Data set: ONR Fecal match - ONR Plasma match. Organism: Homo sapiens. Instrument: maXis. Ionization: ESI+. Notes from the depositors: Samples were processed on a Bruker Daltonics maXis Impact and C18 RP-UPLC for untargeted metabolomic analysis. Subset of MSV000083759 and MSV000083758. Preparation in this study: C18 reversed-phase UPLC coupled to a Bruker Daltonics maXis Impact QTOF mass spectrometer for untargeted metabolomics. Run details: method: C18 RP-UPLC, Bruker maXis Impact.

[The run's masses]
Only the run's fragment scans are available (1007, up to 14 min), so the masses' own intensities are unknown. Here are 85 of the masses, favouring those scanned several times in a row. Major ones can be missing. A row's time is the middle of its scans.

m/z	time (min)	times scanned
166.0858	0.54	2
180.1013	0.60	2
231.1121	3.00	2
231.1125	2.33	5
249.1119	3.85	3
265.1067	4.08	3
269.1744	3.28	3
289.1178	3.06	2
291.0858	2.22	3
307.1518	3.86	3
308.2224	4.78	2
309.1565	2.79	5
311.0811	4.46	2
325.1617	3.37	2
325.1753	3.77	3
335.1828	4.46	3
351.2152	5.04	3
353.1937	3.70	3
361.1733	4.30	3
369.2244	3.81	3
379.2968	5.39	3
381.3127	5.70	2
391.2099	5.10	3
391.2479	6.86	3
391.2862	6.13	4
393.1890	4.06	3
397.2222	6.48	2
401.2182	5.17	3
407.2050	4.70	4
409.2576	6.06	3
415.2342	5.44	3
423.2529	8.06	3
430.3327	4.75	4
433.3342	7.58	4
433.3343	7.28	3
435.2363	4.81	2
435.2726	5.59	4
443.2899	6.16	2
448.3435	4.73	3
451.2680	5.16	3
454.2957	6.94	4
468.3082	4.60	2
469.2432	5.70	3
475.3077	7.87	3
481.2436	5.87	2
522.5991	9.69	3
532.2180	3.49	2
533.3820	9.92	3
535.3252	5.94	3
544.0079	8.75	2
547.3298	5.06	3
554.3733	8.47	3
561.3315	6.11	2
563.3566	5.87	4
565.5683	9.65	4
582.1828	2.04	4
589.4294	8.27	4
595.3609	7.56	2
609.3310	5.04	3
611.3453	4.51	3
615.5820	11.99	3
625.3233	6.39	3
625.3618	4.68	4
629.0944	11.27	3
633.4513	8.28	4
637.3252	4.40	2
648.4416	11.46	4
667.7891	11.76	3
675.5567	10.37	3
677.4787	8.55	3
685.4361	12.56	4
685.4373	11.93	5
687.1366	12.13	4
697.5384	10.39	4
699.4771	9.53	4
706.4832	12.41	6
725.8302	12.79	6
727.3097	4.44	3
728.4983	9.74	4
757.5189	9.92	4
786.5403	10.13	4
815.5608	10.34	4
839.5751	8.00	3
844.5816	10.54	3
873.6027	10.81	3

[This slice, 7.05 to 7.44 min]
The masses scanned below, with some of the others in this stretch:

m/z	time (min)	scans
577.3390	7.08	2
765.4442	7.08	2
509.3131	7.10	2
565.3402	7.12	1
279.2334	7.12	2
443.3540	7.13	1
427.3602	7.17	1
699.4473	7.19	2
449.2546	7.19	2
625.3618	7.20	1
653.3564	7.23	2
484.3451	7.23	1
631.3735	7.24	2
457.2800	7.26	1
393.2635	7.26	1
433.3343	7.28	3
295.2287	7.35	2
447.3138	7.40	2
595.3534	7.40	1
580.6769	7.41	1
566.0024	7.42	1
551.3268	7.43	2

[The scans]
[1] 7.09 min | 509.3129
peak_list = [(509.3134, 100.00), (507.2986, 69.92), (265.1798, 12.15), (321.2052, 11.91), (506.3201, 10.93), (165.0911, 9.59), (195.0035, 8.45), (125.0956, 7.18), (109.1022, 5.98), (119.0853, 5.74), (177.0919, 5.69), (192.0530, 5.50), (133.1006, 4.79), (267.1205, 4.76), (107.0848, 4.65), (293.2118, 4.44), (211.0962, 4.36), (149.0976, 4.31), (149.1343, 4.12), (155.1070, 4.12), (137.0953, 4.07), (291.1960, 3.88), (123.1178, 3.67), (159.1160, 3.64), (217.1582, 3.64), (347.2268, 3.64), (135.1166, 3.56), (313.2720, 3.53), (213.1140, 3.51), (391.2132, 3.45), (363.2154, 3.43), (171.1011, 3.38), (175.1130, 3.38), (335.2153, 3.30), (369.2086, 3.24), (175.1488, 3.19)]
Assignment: Fragments with one fitting formula: 149.1343 C11H17+, 123.1178 C9H15+, 109.1022 C8H13+. No confident formula. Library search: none.

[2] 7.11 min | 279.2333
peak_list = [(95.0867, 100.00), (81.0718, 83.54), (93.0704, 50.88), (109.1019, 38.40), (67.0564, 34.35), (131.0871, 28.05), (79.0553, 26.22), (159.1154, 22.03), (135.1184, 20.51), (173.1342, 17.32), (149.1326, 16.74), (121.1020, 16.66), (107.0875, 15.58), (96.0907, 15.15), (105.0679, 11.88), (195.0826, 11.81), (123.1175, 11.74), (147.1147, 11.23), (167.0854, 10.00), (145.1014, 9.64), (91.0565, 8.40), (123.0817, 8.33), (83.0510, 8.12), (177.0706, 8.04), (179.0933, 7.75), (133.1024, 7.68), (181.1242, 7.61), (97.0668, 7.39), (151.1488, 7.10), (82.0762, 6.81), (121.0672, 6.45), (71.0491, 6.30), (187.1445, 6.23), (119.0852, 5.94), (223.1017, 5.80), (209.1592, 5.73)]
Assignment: Probably FA 18:3, C18H30O2, as [M+H]+.

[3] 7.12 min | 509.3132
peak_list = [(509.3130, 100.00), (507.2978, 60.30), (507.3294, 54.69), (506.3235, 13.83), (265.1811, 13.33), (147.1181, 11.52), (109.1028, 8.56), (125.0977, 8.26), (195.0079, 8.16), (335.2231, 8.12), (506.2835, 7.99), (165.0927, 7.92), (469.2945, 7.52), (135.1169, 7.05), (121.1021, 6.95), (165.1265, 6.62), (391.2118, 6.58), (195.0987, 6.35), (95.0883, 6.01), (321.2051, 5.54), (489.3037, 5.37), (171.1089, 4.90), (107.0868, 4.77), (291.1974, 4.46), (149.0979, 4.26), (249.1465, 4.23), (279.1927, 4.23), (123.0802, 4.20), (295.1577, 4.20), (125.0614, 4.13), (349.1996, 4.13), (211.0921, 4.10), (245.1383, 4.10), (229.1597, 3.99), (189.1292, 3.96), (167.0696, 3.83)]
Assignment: Fragments with one fitting formula: 121.1021 C9H13+, 109.1028 C8H13+, 107.0868 C8H11+. No confident formula. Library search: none.

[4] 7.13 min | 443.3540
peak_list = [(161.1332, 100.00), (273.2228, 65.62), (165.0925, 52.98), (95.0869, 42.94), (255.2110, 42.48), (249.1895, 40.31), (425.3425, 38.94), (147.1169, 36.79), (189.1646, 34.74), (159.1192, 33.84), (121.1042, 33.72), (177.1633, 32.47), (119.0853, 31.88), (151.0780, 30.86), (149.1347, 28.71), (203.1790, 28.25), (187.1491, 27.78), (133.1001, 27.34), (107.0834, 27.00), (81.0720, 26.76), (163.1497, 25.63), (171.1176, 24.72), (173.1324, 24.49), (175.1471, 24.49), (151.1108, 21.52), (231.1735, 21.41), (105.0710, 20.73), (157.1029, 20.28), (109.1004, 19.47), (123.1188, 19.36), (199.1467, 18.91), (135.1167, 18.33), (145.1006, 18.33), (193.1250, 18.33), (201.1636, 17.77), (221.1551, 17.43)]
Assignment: Ion formula probably C29H47O3+.

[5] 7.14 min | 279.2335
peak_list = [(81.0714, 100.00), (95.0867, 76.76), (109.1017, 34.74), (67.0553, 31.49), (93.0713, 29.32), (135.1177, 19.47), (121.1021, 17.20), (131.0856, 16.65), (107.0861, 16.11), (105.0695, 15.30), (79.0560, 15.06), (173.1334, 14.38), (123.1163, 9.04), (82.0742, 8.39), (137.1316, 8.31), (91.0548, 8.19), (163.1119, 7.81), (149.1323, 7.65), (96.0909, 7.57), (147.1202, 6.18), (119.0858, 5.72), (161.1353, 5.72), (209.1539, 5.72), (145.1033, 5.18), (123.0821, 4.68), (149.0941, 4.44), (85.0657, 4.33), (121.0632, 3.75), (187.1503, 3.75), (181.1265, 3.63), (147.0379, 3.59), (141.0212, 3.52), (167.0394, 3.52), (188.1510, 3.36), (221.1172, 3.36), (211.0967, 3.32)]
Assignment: Fragments: 95.0867 C7H11+, 81.0714 C6H9+. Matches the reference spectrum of FA 18:3: C18H30O2, ion [M+H]+. The chain is known only by its carbons and double bonds. Compound class: fatty acid.

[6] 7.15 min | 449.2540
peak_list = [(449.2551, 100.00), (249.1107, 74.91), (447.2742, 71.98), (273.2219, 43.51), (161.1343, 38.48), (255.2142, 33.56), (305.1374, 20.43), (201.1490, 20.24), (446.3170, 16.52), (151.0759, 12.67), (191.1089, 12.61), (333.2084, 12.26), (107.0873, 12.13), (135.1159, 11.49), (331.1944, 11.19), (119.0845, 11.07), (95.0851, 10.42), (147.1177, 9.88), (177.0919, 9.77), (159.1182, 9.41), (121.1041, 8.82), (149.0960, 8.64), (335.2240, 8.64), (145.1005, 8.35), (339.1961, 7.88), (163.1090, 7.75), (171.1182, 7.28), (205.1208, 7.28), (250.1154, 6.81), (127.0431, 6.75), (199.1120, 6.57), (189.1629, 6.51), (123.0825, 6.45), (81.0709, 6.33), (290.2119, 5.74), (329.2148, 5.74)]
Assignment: Mass differences fit C6H8O6 to 273.2219. Fragment formulas: 273.2219 C19H29O+, 255.2142 C19H27+, 249.1107 C14H17O4+, 161.1343 C12H17+. Ion formula probably C25H37O7+.
Chance of each structure for C25H38O8 [M+H-H2O]+:
- Androsterone glucuronide, CC12CCC3C(CCC4CC(OC5OC(C(=O)O)C(O)C(O)C5O)CCC43C)C1CCC2=O: 28%
- not listed: 72%

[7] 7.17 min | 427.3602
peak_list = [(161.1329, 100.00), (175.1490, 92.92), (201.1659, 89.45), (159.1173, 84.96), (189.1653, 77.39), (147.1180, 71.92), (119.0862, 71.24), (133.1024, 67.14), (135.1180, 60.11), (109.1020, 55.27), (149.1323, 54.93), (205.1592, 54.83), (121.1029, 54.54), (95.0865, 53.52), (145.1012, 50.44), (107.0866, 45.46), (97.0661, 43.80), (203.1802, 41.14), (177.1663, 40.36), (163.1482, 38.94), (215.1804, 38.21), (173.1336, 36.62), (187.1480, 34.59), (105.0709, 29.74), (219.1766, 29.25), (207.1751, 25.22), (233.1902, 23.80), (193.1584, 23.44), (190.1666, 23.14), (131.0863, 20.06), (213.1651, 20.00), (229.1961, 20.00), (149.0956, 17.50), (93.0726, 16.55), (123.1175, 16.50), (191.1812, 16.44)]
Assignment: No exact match. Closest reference: 3-Hydroxy-11-ursen-28,13-olide, CC1CCC23CCC4(C)C5(C)CCC6C(C)(C)C(O)CCC6(C)C5C=CC4(OC2=O)C3C1C ([M+H]+ 455.3520), shifted by -27.9949 (-CO). Formula C29H46O2, [M+H]+. The scaffold is a hypothesis.

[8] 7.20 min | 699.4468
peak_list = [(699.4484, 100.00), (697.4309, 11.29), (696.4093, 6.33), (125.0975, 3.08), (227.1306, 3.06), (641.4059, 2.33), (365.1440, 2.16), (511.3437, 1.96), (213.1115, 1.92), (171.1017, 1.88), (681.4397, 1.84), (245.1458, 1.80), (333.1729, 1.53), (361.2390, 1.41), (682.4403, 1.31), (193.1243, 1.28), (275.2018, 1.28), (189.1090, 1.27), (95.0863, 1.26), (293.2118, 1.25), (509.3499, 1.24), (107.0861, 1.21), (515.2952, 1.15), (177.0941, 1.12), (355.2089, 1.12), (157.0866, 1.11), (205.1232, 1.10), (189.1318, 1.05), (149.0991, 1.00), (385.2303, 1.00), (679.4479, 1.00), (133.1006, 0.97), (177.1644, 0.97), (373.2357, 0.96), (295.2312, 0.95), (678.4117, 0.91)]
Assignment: Mass differences fit H2O to 681.4397. Tentative formulas, best first: C41H64O7P+ 0.29. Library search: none.

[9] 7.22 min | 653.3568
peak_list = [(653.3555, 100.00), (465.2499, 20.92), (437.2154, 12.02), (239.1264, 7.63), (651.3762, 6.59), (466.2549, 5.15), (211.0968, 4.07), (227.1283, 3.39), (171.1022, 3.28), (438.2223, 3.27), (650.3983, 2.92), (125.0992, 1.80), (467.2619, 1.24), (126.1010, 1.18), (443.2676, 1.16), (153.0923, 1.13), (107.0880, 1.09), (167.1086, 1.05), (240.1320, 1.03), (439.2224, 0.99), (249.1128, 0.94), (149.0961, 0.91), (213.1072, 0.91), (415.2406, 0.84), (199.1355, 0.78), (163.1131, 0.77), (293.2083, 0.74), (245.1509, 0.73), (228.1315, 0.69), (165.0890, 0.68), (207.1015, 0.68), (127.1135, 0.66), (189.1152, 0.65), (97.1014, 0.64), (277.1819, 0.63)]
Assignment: Ion formula probably C32H54NaO12+.

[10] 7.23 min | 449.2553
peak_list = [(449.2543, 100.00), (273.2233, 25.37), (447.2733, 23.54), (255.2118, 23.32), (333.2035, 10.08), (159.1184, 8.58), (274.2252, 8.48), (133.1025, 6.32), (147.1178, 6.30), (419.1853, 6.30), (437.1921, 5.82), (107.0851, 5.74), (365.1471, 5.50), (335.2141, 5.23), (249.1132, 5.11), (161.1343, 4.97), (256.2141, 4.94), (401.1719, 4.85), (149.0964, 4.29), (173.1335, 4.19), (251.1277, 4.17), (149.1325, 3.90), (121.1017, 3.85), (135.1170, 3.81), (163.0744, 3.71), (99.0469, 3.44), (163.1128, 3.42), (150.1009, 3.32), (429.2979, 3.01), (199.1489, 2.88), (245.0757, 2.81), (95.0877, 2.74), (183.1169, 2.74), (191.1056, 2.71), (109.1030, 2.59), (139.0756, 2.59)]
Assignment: Mass differences fit C6H8O6 to 273.2233. Ion formula probably C25H37O7+.
Chance of each structure for C25H38O8 [M+H-H2O]+:
- Androsterone glucuronide, CC12CCC3C(CCC4CC(OC5OC(C(=O)O)C(O)C(O)C5O)CCC43C)C1CCC2=O: 31%
- not listed: 69%

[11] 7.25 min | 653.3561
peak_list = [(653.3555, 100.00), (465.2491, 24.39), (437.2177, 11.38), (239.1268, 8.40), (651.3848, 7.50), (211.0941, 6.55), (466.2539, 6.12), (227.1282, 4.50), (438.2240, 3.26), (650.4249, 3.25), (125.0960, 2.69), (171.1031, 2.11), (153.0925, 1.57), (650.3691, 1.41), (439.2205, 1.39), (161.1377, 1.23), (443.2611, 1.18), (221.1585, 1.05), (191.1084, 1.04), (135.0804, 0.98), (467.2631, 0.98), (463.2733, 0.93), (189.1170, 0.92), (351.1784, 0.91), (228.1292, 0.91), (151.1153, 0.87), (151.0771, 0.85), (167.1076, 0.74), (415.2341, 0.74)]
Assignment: Peaks explained: 211.0941 C9H16NaO4+, 171.1031 C9H15O3+, 125.0960 C8H13O+. Ion formula probably C32H54NaO12+.

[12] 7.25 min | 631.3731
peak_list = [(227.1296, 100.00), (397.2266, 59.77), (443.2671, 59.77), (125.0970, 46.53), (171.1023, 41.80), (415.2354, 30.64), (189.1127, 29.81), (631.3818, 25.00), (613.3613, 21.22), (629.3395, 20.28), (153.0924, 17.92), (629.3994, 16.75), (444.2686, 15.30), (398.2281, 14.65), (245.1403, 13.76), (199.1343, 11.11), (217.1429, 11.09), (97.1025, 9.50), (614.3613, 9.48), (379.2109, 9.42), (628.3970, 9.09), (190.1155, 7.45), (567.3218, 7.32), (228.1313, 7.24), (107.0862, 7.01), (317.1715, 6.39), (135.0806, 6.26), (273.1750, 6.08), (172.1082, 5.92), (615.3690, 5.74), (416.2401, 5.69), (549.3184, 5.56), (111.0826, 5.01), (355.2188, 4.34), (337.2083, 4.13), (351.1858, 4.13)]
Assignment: Assigned ions: 443.2671 C23H39O8+, 397.2266 C21H33O7+, 227.1296 C12H19O4+, 125.0970 C8H13O+. Likely formula C32H54O12 ([M+H]+, ion C32H55O12+). Class: Glycerolipids.
Chance of each structure for C32H54O12 [M+H]+:
- CCOC(=O)CCCCCCCC(=O)OCC(COC(=O)CCCCCCCC(=O)O)OC(=O)CCCCCCCC(=O)O (in silico): 7%
- CCOC(=O)CCCCCCCC(=O)OC(COC(=O)CCCCCCCC(=O)O)COC(=O)CCCCCCCC(=O)O (in silico): 3%
- not listed: 90%

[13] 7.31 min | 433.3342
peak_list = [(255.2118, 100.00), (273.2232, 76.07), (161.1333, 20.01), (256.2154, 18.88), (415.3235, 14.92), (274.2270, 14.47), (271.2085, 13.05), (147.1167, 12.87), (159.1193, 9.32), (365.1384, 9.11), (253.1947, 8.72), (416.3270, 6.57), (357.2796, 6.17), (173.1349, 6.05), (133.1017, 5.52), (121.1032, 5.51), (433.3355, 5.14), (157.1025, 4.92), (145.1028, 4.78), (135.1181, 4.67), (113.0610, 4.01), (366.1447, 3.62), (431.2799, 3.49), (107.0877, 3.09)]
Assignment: Mass differences fit H2O to 415.3235. Assigned product ions: 415.3235 C27H43O3+, 273.2232 C19H29O+, 271.2085 C19H27O+, 255.2118 C19H27+, 161.1333 C12H17+, 147.1167 C11H15+. [M+H]+ of C27H44O4; a weak lead is Barbourgenin, CC1C2C(CC3C4CCC5CC(O)CCC5(C)C4CCC32C)OC12CCC(CO)CO2 or something close to it.

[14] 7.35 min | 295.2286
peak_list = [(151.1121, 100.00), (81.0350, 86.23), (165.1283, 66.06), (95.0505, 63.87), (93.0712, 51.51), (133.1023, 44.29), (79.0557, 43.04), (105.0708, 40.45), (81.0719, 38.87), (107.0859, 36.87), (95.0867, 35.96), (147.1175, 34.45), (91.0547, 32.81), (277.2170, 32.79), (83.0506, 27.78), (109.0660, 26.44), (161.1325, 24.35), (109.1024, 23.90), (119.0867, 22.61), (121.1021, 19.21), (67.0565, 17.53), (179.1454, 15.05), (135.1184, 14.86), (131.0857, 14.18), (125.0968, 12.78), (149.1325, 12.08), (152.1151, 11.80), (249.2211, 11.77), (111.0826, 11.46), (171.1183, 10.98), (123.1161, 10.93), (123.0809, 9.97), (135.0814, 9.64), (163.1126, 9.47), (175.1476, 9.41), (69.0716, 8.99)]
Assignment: Likely formula C18H30O3 ([M+H]+, ion C18H31O3+). Class: Fatty Acyls.

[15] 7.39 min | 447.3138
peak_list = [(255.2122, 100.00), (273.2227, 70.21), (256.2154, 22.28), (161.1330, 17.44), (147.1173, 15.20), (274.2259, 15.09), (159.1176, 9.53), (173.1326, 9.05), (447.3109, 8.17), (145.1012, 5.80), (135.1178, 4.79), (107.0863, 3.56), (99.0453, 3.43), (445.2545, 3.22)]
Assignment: Fragment formulas: 273.2227 C19H29O+, 255.2122 C19H27+, 161.1330 C12H17+, 147.1173 C11H15+. Likely formula C27H42O5 ([M+H]+, ion C27H43O5+). Class: Steroids and steroid derivatives.

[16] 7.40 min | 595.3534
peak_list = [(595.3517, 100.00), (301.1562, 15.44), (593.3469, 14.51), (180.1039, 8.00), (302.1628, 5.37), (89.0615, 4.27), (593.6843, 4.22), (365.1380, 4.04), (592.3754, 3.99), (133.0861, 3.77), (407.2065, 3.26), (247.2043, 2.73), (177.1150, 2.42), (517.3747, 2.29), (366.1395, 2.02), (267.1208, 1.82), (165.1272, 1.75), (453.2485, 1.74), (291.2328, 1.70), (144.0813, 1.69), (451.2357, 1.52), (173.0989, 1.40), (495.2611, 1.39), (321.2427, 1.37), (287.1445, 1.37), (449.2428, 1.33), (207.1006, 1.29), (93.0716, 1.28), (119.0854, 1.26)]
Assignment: Fragments with one fitting formula: 93.0716 C7H9+, 89.0615 C4H9O2+. No confident formula. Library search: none.

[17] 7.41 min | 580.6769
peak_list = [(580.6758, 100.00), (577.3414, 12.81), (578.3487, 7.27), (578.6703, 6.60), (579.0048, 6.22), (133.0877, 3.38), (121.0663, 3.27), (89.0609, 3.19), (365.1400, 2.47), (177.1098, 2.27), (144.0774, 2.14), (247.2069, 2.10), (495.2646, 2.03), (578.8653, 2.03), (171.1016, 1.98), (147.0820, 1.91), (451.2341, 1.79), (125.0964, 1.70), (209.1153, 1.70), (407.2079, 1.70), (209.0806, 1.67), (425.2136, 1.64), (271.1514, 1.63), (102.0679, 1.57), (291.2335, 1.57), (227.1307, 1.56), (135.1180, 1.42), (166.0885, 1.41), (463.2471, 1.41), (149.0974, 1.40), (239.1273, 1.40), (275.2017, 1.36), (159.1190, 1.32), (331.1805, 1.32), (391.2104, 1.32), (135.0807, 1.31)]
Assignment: Fragments with one fitting formula: 135.1180 C10H15+, 89.0609 C4H9O2+. No confident formula. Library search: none.

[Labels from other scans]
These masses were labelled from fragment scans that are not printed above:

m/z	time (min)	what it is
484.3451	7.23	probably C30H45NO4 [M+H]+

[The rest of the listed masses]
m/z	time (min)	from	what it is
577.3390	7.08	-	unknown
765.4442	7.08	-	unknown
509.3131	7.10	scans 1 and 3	unknown
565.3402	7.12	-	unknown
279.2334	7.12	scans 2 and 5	likely FA 18:3, C18H30O2 [M+H]+
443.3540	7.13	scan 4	tentatively C29H47O3+
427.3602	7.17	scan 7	probably C29H46O2 [M+H]+
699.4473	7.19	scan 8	unknown
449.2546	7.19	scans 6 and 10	tentatively C25H37O7+
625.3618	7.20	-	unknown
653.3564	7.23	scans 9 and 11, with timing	probably [M+Na]+ of the molecule that gives 631.3735 (C32H54O12)
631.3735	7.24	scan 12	probably C32H54O12 [M+H]+
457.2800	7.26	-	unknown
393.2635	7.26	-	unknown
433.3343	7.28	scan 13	tentatively Barbourgenin or an isomer, C27H44O4 [M+H]+
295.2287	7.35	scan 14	probably C18H30O3 [M+H]+
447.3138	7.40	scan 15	probably C27H42O5 [M+H]+
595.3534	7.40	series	likely a PEG-type polymer or detergent, one of a series with steps of C2H4O
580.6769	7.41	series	likely a PEG-type polymer or detergent, one of a series with steps of C2H4O
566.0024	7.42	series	likely a PEG-type polymer or detergent, one of a series with steps of C2H4O
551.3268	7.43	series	likely a PEG-type polymer or detergent, one of a series with steps of C2H4O

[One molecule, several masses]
- At 7.24 min, 2 masses probably come from one molecule, C32H54O12: 631.3735 [M+H]+ and 653.3564 [M+Na]+.